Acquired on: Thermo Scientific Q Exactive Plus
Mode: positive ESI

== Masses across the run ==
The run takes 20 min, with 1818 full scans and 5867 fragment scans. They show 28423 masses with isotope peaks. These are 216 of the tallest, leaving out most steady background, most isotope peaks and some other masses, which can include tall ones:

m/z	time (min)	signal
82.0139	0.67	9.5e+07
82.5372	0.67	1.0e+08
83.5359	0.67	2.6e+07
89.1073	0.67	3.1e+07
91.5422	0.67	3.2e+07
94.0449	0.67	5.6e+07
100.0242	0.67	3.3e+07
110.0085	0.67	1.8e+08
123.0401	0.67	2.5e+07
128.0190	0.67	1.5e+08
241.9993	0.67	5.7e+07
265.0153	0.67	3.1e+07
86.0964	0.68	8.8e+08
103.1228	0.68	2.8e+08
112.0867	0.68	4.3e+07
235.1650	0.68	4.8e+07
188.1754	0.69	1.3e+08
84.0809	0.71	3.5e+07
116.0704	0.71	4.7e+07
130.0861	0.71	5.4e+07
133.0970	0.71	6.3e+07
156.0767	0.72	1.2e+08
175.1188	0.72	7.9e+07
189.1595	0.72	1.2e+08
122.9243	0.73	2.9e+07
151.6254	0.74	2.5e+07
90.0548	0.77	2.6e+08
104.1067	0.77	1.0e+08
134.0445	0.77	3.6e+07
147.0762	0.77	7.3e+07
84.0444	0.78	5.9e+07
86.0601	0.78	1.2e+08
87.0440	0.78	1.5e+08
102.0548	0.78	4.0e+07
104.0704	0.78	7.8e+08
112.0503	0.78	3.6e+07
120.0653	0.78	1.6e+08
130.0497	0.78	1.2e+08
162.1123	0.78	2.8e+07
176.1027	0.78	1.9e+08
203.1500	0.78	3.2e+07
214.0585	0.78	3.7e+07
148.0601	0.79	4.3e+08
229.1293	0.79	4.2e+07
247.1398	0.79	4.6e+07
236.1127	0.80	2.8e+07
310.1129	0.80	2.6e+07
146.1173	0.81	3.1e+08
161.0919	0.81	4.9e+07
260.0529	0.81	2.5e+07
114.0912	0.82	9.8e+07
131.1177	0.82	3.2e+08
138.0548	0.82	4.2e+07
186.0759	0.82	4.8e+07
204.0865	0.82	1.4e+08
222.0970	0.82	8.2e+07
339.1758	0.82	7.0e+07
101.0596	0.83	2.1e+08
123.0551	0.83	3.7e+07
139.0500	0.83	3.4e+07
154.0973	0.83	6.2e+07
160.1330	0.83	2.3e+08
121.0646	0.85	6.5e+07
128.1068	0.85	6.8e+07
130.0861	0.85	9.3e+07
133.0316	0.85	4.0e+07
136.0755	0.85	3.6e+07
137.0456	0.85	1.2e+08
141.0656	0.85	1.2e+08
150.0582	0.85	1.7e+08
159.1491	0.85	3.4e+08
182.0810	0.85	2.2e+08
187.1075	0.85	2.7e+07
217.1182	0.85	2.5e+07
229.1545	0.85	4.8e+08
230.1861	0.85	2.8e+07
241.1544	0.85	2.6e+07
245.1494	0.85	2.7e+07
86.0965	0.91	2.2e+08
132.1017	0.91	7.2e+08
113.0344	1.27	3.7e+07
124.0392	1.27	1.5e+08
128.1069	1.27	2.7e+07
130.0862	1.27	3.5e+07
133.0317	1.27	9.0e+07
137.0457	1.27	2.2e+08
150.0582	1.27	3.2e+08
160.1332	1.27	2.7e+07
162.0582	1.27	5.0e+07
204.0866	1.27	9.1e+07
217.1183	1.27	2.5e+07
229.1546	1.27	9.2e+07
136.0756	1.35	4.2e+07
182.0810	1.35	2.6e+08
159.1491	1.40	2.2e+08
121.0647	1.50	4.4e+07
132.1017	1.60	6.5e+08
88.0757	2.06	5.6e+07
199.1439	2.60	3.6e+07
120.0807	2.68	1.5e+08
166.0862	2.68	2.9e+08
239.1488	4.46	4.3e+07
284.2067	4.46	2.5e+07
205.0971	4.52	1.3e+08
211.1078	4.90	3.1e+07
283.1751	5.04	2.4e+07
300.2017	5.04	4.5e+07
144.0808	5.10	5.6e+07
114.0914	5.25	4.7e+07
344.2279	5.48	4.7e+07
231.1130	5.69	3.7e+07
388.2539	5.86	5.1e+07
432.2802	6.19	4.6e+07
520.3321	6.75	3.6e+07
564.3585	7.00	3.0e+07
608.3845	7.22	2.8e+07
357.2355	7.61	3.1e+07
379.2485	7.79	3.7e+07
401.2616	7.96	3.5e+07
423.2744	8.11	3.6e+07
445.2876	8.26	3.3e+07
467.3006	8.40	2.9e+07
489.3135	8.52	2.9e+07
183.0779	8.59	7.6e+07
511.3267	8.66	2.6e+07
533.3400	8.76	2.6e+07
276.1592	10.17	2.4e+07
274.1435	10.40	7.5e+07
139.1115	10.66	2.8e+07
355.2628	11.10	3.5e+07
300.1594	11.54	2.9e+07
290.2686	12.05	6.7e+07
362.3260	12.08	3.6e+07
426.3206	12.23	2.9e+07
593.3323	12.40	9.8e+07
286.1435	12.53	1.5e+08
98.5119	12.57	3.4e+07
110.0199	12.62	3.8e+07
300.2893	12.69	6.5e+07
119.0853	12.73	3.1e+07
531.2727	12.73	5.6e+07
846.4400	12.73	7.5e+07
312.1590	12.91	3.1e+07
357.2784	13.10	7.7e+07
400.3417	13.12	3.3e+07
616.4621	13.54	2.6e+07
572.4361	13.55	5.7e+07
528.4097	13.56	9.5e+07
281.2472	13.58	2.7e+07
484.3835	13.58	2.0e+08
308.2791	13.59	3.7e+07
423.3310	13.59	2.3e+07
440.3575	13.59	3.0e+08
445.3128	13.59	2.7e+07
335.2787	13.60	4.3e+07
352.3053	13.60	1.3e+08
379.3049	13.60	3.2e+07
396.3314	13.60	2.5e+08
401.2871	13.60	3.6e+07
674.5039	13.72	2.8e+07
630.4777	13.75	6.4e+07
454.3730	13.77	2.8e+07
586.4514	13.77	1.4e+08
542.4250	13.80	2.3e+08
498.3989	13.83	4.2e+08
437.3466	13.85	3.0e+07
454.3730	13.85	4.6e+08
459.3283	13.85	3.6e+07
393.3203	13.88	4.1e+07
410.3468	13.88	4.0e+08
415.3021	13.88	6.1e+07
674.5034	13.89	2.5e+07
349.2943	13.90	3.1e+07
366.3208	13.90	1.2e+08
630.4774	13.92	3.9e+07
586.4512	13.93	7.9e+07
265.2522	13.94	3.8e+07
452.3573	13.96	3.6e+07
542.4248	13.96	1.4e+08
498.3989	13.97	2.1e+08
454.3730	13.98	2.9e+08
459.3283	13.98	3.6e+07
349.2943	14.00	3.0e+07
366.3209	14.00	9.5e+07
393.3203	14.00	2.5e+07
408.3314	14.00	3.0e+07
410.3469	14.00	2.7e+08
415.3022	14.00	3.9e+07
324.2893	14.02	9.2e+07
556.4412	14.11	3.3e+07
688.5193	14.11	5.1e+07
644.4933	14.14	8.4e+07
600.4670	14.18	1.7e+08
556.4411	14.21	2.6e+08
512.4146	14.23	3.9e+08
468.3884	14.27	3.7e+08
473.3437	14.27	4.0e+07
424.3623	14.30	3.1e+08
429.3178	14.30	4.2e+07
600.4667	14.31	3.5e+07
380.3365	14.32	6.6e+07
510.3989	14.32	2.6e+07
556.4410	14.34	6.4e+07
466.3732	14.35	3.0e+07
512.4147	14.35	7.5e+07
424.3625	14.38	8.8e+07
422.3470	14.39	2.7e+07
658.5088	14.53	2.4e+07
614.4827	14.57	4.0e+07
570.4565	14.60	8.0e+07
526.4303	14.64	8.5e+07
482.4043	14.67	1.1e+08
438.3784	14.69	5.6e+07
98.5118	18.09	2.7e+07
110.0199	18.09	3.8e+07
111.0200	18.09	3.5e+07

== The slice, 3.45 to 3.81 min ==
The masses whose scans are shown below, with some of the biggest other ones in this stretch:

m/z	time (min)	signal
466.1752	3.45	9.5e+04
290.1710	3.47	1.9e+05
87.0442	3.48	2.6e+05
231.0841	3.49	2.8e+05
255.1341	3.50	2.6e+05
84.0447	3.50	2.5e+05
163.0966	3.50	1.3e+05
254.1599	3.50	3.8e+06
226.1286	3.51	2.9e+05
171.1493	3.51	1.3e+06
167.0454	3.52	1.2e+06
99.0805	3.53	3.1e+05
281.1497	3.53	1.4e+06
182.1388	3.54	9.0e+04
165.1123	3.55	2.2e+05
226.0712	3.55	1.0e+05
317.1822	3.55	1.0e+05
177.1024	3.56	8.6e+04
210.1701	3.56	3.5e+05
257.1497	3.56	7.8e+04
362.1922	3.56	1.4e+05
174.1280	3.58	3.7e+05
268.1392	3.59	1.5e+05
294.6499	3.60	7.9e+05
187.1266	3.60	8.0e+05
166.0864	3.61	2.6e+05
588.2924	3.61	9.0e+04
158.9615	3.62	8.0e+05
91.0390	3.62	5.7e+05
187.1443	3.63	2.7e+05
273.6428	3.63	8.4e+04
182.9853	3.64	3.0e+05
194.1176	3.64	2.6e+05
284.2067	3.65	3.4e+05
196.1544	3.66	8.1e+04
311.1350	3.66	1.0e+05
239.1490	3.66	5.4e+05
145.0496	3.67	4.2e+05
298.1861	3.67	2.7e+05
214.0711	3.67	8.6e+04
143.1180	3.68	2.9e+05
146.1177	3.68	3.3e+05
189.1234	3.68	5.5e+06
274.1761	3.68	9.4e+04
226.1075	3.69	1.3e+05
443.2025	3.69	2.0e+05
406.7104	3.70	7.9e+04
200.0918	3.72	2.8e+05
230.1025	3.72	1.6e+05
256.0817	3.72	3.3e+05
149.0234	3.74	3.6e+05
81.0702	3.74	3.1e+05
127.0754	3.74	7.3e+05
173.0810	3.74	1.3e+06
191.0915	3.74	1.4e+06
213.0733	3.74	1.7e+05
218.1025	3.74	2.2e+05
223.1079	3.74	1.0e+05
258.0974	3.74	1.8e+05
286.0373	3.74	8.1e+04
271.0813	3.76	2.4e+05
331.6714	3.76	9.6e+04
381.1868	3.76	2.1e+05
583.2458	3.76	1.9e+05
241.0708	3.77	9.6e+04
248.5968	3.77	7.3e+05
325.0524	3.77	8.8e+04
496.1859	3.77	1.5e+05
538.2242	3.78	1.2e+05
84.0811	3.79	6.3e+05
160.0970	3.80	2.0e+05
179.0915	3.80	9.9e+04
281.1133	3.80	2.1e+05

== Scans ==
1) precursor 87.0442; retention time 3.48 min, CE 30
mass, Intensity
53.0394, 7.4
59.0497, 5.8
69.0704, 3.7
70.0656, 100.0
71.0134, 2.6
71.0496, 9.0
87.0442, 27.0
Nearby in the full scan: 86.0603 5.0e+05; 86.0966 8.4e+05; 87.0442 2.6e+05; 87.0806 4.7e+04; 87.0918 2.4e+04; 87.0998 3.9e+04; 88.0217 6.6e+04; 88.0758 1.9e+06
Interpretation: Fragments with one fitting formula: 71.0496 C4H7O+, 59.0497 C3H7O+.

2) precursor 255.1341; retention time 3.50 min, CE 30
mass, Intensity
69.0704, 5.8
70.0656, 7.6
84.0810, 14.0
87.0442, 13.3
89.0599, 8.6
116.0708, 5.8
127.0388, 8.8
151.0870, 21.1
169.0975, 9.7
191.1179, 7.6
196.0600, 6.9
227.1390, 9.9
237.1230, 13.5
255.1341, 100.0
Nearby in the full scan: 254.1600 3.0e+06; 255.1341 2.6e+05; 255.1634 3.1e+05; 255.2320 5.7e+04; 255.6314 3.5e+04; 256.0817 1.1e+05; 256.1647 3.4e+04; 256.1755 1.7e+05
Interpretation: Tentative composition C12H19N2O4+. This ion alone may not settle the call. Confidence 0.86. The spectrum may be mixed.
Fragment ions: 69.0704: C5H9+; 70.0656: C4H8N+; 84.0810: C5H10N+; 87.0442: C4H7O2+; 89.0599: C4H9O2+; 116.0708: C5H10NO2+; 127.0388: C6H7O3+; 151.0870: C8H11N2O+; 169.0975: C8H13N2O2+ (C4H6O2 lost); 191.1179: C11H15N2O+ (CH2O2 + H2O lost); 196.0600: C9H10NO4+ (C3H9N lost); 227.1390: C11H19N2O3+ (CO lost); 237.1230: C12H17N2O3+ (H2O lost); 255.1341: C12H19N2O4+ precursor

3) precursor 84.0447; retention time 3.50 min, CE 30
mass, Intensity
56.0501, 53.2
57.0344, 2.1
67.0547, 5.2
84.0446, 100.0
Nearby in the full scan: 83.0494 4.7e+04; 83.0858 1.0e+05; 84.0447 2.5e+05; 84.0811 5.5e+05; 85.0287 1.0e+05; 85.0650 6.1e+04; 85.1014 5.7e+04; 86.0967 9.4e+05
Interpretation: Likely formula C4H5NO ([M+H]+, ion C4H6NO+). This scan alone may not settle the call. Confidence 0.75. The spectrum may be mixed.
Fragment ions: 56.0501: C3H6N+ (CO lost); 57.0344: C3H5O+ (HCN lost); 84.0446: C4H6NO+ precursor

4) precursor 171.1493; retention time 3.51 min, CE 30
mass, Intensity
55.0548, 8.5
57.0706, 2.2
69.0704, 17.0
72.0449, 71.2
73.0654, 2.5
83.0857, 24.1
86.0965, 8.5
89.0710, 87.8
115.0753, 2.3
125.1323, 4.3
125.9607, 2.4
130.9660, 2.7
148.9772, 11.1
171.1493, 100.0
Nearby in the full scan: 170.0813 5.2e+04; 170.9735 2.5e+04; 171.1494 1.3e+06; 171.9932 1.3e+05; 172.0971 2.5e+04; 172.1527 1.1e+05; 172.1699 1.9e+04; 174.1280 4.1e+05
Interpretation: Likely formula C9H18N2O ([M+H]+, ion C9H19N2O+). Confidence 0.88.
Fragment ions: 55.0548: C4H7+; 69.0704: C5H9+; 72.0449: C3H6NO+ (C6H13N lost); 83.0857: C6H11+ (C3H8N2O lost); 86.0965: C5H12N+ (C4H7NO lost); 89.0710: C3H9N2O+ (C6H10 lost); 171.1493: C9H19N2O+ precursor
Possible structures for C9H18N2O [M+H]+ (probability): 0.27 3-Cyclohexyl-1,1-dimethylurea, CN(C)C(=O)NC1CCCCC1; 0.73 none of these

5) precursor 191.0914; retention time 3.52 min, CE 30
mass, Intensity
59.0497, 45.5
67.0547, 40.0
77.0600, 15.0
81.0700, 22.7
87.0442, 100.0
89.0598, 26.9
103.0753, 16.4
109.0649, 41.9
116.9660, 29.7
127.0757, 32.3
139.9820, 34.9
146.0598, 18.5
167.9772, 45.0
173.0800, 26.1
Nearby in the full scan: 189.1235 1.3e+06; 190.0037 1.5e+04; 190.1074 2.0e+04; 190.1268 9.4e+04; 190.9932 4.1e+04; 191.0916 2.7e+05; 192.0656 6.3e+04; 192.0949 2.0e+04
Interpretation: Composition C8H15O5+; not identified further. Confidence 0.94.
Fragment ions: 59.0497: C3H7O+; 67.0547: C5H7+; 77.0600: C3H9O2+; 81.0700: C6H9+; 87.0442: C4H7O2+; 89.0598: C4H9O2+; 103.0753: C5H11O2+ (C3H4O3 lost); 109.0649: C7H9O+; 127.0757: C7H11O2+ (CH2O2 + H2O lost); 173.0800: C8H13O4+ (H2O lost)

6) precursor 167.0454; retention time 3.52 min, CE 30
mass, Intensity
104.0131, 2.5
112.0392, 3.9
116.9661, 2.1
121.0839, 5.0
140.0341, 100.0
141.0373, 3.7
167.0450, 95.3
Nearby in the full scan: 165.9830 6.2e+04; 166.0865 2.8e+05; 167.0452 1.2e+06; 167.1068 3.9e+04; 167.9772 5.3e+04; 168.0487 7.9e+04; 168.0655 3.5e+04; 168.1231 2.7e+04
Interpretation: Likely formula C7H6N2O3 ([M+H]+, ion C7H7N2O3+). Confidence 0.99.
Fragment ions: 140.0341: C6H6NO3+ (HCN lost); 167.0450: C7H7N2O3+ precursor
Possible structures for C7H6N2O3 [M+H]+ (probability): 0.09 2-carbamoylpyridine-4-carboxylic acid, NC(=O)c1cc(C(=O)O)ccn1; 0.06 6-carbamoylpyridine-2-carboxylic acid, NC(=O)c1cccc(C(=O)O)n1; 0.85 none of these

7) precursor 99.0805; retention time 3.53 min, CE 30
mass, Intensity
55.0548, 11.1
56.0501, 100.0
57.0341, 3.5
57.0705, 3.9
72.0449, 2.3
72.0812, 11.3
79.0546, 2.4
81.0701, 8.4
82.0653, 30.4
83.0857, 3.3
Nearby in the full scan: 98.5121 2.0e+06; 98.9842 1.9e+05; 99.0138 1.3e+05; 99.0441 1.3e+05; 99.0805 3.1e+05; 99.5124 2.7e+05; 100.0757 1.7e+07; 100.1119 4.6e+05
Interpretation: Composition C6H11O+; not identified further. Some main peaks are unassigned, so the spectrum may be mixed. The spectrum may be mixed.

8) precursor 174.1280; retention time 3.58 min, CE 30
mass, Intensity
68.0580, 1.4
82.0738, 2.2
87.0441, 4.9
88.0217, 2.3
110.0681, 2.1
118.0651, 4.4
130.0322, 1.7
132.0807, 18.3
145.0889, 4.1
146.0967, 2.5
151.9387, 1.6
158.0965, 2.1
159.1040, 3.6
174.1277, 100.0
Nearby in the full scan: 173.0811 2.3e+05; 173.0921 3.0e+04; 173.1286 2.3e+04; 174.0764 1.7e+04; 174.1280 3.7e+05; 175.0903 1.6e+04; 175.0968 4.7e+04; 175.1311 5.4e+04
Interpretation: Tentatively 2,2,4-Trimethyl-1,2-dihydroquinoline, CC1=CC(C)(C)Nc2ccccc21 (C12H15N, [M+H]+). Confidence 0.64.
Fragment ions: 118.0651: C8H8N+ (C4H8 lost); 132.0807: C9H10N+ (C3H6 lost); 145.0889: C10H11N+•; 146.0967: C10H12N+ (C2H4 lost); 158.0965: C11H12N+ (CH4 lost); 159.1040: C11H13N+•; 174.1277: C12H16N+ precursor
Possible structures for C12H15N [M+H]+ (probability): 0.64 2,2,4-Trimethyl-1,2-dihydroquinoline, CC1=CC(C)(C)Nc2ccccc21; 0.36 none of these

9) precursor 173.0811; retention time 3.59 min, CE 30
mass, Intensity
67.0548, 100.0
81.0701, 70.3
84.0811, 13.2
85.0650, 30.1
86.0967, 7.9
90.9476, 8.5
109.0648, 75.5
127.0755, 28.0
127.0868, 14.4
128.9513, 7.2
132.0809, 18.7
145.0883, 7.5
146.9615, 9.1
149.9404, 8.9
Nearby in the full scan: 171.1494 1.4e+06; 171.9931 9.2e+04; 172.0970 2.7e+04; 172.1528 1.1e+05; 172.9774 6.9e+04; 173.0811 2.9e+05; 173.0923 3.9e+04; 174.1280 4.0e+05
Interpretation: Elutes with scan 5, and the two masses fit one molecule, C8H14O5, as [M+H]+ there and [M+H-H2O]+ here. Without that clue: Neutral losses: CH2O2 to 127.0755, CH2O2 + H2O to 109.0648. Fragments with one fitting formula: 127.0868 C6H11N2O+, 127.0755 C7H11O2+, 109.0648 C7H9O+, 85.0650 C5H9O+, 81.0701 C6H9+, 67.0548 C5H7+.

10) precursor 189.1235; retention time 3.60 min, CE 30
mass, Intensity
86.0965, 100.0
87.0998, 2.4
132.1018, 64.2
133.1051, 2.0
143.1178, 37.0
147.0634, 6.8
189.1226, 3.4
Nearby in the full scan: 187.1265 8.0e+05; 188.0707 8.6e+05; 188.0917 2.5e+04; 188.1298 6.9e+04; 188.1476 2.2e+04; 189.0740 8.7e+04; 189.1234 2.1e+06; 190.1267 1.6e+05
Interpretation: Likely formula C8H16N2O3 ([M+H]+, ion C8H17N2O3+). Confidence 0.97.
Fragment ions: 86.0965: C5H12N+; 132.1018: C6H14NO2+ (C2H3NO lost); 143.1178: C7H15N2O+ (CH2O2 lost); 189.1226: C8H17N2O3+ precursor
Possible structures for C8H16N2O3 [M+H]+ (probability): 0.15 Gly-Ile, CCC(C)C(NC(=O)CN)C(=O)O; 0.12 Gly-Leu, CC(C)CC(NC(=O)CN)C(=O)O; 0.73 none of these

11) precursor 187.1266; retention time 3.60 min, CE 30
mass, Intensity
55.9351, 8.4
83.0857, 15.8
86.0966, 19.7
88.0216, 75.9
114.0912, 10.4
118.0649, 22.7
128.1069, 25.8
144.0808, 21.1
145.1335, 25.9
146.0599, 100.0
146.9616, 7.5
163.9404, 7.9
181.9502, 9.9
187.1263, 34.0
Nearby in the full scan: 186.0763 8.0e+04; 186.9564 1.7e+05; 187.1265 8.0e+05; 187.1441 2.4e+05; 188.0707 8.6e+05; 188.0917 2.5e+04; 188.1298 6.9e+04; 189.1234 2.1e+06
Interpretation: Composition C9H19N2S+; not identified further. This scan alone may not settle the call. Some main peaks are unassigned, so the spectrum may be mixed.

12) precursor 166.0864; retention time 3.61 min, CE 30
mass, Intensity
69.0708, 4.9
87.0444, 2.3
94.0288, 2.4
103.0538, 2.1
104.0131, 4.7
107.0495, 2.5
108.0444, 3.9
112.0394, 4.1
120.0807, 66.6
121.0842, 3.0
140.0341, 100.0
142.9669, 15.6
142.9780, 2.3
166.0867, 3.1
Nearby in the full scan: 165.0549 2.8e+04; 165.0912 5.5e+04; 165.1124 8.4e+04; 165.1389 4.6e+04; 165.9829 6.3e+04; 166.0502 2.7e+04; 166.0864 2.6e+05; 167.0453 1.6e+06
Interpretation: Composition C9H12NO2+; not identified further. Some main peaks are unassigned, so the spectrum may be mixed.

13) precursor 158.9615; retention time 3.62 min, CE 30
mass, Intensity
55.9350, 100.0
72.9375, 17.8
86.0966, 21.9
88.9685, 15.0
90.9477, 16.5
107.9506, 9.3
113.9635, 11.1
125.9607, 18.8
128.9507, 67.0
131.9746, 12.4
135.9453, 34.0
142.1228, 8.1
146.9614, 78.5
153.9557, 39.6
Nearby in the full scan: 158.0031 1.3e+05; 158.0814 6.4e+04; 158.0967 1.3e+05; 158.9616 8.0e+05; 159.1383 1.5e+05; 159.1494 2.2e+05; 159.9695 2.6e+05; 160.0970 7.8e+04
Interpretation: Likely salt cluster ion. Confidence 0.80.

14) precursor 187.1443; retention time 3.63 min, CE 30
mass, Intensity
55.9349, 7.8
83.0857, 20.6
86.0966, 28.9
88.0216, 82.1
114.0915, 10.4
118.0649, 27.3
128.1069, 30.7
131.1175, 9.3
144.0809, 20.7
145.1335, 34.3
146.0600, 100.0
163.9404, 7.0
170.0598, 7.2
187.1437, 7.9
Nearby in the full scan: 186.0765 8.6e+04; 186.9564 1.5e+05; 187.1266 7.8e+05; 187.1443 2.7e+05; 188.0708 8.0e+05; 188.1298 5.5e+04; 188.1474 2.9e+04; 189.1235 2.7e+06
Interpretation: Composition C9H19N2O2+; not identified further. Some main peaks are unassigned, so the spectrum may be mixed. The spectrum may be mixed.

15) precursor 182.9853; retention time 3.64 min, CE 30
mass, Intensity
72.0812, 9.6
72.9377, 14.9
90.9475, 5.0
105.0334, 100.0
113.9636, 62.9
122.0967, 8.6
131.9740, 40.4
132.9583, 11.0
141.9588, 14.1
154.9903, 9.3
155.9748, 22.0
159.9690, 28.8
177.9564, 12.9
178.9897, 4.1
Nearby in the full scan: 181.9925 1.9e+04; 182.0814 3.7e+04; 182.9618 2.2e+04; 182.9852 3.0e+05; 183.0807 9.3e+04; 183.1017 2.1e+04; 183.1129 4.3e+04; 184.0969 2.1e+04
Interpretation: Likely inorganic or metal-containing ion. Confidence 0.80.

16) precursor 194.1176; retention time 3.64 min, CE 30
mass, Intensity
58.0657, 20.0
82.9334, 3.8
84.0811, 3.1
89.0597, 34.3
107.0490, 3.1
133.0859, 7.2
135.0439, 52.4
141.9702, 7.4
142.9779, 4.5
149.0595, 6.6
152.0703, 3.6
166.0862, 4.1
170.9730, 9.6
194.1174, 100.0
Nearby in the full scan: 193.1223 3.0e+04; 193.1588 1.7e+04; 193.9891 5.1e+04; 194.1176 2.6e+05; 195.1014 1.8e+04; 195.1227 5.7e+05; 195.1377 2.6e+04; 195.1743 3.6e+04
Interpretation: Neutral losses: C2H7N to 149.0595, C3H9N to 135.0439. Fragments with one fitting formula: 107.0490 C7H7O+, 89.0597 C4H9O2+, 84.0811 C5H10N+, 58.0657 C3H8N+.

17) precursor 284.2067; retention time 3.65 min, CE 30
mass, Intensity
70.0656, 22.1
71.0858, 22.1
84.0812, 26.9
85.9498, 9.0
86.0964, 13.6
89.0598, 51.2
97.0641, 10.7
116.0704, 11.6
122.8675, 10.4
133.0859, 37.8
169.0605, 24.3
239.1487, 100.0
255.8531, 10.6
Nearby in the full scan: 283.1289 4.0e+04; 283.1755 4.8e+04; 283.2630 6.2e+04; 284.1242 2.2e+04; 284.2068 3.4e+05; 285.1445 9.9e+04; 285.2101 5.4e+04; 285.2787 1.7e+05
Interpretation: Composition C12H30NO6+; not identified further. This scan alone may not settle the call. Confidence 0.96.
Fragment ions: 71.0858: C5H11+; 89.0598: C4H9O2+; 97.0641: C6H9O+; 133.0859: C6H13O3+; 239.1487: C10H23O6+ (C2H7N lost)

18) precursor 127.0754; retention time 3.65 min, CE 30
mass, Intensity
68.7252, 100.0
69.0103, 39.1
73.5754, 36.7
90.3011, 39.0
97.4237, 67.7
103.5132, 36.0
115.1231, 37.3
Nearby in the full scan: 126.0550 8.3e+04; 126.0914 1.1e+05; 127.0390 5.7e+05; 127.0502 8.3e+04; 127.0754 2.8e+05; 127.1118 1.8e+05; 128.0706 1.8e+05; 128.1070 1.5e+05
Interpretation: Appears at about the same time as scan 5, whose fragments include this mass, so it may be a piece broken off in the ion source. Going by this scan only: Tentative composition C7H11O2+. May be an in-source fragment. Some main peaks are unassigned, so the spectrum may be mixed. The spectrum may be mixed.

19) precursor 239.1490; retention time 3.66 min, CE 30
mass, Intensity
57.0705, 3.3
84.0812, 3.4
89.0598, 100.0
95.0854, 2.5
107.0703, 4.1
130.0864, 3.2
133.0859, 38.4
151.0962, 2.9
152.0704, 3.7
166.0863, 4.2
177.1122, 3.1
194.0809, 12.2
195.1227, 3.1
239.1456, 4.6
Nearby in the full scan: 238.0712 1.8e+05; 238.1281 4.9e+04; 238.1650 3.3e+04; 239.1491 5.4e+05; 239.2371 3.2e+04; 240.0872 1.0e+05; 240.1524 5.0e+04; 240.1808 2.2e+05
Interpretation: [M+H]+ of C10H22O6, probably pentaethylene glycol, OCCOCCOCCOCCOCCO. Confidence 0.81. Class: Organooxygen compounds.
Fragment ions: 89.0598: C4H9O2+ (*CCOCCO); 107.0703: C4H11O3+ (*OCCOCCO); 133.0859: C6H13O3+ (*CCOCCOCCO)
Possible structures for C10H22O6 [M+H]+ (probability): 0.81 pentaethylene glycol, OCCOCCOCCOCCOCCO; 0.19 none of these

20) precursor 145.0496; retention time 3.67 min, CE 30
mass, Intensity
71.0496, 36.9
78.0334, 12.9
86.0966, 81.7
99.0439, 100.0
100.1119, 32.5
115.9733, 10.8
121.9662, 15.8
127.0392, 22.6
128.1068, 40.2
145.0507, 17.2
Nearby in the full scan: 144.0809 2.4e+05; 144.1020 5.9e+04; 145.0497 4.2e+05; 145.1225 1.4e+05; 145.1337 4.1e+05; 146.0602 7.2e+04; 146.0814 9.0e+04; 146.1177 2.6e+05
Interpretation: Neutral losses: CH2O2 to 99.0439, C2H2O3 to 71.0496. Fragments with one fitting formula: 127.0392 C6H7O3+, 99.0439 C5H7O2+, 78.0334 C5H4N+, 71.0496 C4H7O+. The spectrum may be mixed.

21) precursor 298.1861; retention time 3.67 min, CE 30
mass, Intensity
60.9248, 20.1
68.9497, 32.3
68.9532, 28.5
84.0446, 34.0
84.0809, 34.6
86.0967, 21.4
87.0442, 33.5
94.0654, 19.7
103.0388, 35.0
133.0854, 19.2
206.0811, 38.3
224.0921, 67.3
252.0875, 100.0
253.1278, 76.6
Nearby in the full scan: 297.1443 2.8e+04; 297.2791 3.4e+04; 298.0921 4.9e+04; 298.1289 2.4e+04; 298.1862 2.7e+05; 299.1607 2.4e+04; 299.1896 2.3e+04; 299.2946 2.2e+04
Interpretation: Composition C12H28NO7+; not identified further. This scan alone may not settle the call. Confidence 0.93.
Fragment ions: 87.0442: C4H7O2+; 103.0388: C4H7O3+; 133.0854: C6H13O3+; 253.1278: C10H21O7+ (C2H7N lost)

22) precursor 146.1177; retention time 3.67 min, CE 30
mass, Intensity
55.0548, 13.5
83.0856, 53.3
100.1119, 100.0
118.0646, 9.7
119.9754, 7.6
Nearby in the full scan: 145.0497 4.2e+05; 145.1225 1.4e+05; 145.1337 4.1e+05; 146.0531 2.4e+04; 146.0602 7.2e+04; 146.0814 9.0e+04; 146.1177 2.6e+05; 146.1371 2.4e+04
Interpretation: Composition C7H16NO2+; not identified further. Confidence 1.00.
Fragment ions: 55.0548: C4H7+ (C3H9NO2 lost); 83.0856: C6H11+ (CH5NO2 lost); 100.1119: C6H14N+ (CH2O2 lost)

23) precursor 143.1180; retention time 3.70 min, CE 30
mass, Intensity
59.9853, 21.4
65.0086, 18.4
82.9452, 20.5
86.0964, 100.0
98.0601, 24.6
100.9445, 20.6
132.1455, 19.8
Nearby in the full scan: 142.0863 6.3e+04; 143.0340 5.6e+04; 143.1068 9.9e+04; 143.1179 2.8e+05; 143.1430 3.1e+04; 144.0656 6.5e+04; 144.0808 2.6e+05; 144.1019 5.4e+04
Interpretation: Comes out with scan 10, whose fragments include this mass, so it may be a piece formed before the scan. From this scan alone: Composition C7H15N2O+; not identified further. Confidence 0.90.
Fragment ions: 86.0964: C5H12N+ (C2H3NO lost); 98.0601: C5H8NO+ (C2H7N lost)

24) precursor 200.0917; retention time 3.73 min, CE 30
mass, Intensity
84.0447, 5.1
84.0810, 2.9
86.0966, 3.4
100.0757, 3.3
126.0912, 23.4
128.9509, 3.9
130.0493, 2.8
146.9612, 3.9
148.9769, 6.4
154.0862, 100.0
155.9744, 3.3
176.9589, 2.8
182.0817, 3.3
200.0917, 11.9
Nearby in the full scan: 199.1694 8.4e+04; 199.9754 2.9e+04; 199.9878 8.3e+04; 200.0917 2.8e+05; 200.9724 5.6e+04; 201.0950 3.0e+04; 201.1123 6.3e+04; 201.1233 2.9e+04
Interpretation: Composition C9H14NO4+; not identified further. Confidence 1.00.
Fragment ions: 84.0447: C4H6NO+; 126.0912: C7H12NO+ (C2H2O3 lost); 154.0862: C8H12NO2+ (CH2O2 lost); 200.0917: C9H14NO4+ precursor

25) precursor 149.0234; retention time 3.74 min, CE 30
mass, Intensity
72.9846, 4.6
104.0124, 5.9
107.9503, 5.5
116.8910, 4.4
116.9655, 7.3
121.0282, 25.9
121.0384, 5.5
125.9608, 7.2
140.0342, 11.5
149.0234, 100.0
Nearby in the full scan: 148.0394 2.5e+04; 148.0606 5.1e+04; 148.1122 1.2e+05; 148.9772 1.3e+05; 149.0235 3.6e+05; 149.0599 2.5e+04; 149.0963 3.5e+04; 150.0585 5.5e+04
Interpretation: Composition C8H5O3+; not identified further. This scan alone may not settle the call.

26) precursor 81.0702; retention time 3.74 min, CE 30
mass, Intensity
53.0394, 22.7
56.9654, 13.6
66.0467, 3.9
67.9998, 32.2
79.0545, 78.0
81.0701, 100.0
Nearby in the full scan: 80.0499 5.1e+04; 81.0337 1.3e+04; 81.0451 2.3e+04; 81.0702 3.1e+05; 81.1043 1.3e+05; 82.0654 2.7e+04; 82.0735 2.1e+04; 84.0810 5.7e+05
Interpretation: Composition C6H9+; not identified further. May be an in-source fragment.

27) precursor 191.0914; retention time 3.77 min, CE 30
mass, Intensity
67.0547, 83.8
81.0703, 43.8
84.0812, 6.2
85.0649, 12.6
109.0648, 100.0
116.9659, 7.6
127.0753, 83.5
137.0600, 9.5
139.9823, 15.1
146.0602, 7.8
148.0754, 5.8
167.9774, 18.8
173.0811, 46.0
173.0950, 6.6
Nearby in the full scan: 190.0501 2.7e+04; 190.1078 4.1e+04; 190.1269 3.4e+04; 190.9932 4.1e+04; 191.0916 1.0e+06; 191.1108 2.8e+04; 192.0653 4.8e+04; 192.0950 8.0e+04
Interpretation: Composition C8H15O5+; not identified further. Confidence 0.99.
Fragment ions: 67.0547: C5H7+; 81.0703: C6H9+; 85.0649: C5H9O+; 109.0648: C7H9O+; 127.0753: C7H11O2+ (CH2O2 + H2O lost); 137.0600: C8H9O2+ (3 H2O lost); 173.0811: C8H13O4+ (H2O lost)

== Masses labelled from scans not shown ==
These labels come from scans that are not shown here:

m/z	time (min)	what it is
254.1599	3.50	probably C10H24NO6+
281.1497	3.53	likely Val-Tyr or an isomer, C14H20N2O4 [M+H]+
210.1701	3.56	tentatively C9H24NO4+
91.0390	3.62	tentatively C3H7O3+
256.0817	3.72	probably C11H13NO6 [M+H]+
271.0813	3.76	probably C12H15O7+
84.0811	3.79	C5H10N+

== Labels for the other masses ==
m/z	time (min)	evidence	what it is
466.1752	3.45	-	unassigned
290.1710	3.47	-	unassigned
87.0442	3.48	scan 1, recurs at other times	unassigned (perhaps background, or a peak's tail)
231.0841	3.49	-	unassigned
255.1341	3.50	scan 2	tentatively C12H19N2O4+ (the spectrum may be mixed)
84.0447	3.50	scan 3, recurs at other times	probably C4H5NO [M+H]+ (the spectrum may be mixed) (perhaps background, or a peak's tail)
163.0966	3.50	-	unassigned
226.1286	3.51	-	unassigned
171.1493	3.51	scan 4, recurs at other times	probably C9H18N2O [M+H]+ (perhaps background, or a peak's tail)
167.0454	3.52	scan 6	probably C7H6N2O3 [M+H]+
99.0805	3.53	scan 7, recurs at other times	probably C6H11O+ (the spectrum may be mixed) (perhaps background, or a peak's tail)
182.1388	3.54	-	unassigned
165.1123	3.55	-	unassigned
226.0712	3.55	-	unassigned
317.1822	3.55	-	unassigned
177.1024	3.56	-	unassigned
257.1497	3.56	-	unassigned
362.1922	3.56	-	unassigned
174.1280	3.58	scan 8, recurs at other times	tentatively 2,2,4-Trimethyl-1,2-dihydroquinoline, C12H15N [M+H]+, usually a lab contaminant (perhaps background, or a peak's tail)
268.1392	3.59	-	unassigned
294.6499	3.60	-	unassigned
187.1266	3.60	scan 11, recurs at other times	probably C9H19N2S+ (the spectrum may be mixed) (perhaps background, or a peak's tail)
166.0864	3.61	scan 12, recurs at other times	probably C9H12NO2+ (the spectrum may be mixed) (perhaps background, or a peak's tail)
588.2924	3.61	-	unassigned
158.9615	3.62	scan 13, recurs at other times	probably a salt cluster ion (perhaps background, or a peak's tail)
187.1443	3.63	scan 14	probably C9H19N2O2+ (the spectrum may be mixed)
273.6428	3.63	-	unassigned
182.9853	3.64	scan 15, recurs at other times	probably an inorganic or metal-containing ion (perhaps background, or a peak's tail)
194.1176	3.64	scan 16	unassigned
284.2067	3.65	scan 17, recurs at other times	probably C12H30NO6+ (perhaps background, or a peak's tail)
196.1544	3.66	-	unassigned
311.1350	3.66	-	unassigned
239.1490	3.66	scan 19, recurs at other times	likely pentaethylene glycol, C10H22O6 [M+H]+, usually a lab contaminant (perhaps background, or a peak's tail)
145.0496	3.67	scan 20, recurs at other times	unassigned (perhaps background, or a peak's tail)
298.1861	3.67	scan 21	probably C12H28NO7+
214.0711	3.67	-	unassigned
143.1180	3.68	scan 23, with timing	C7H15N2O+, probably an in-source fragment of the molecule that gives 189.1234 (C8H16N2O3)
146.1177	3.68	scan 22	C7H16NO2+
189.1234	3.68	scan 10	probably C8H16N2O3 [M+H]+
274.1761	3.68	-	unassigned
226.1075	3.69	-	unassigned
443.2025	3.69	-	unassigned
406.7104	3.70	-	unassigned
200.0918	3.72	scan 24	C9H14NO4+
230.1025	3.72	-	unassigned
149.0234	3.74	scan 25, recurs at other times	probably C8H5O3+ (perhaps background, or a peak's tail)
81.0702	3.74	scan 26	probably C6H9+
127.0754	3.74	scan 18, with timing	C7H11O2+, probably an in-source fragment of the molecule that gives 191.0915 (C8H14O5)
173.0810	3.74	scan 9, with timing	probably [M+H-H2O]+ of the molecule that gives 191.0915 (C8H14O5)
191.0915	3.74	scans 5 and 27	C8H15O5+, which with 213.0733, 173.0810 and 127.0754 fits [M+H]+ of C8H14O5
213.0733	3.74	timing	probably [M+Na]+ of the molecule that gives 191.0915 (C8H14O5)
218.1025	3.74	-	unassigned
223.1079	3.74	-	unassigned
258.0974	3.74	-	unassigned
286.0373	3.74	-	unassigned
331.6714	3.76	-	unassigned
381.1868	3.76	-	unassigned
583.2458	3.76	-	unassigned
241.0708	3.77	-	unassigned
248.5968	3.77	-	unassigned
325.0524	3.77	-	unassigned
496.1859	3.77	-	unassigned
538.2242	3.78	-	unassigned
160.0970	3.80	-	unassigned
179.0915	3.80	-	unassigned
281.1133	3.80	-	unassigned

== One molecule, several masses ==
- At 3.68 min, 2 masses probably come from one molecule, C8H16N2O3: 189.1234 [M+H]+ and 143.1180 fragment.
- At 3.74 min, 4 masses probably come from one molecule, C8H14O5: 191.0915 [M+H]+, 213.0733 [M+Na]+, 173.0810 [M+H-H2O]+ and 127.0754 fragment.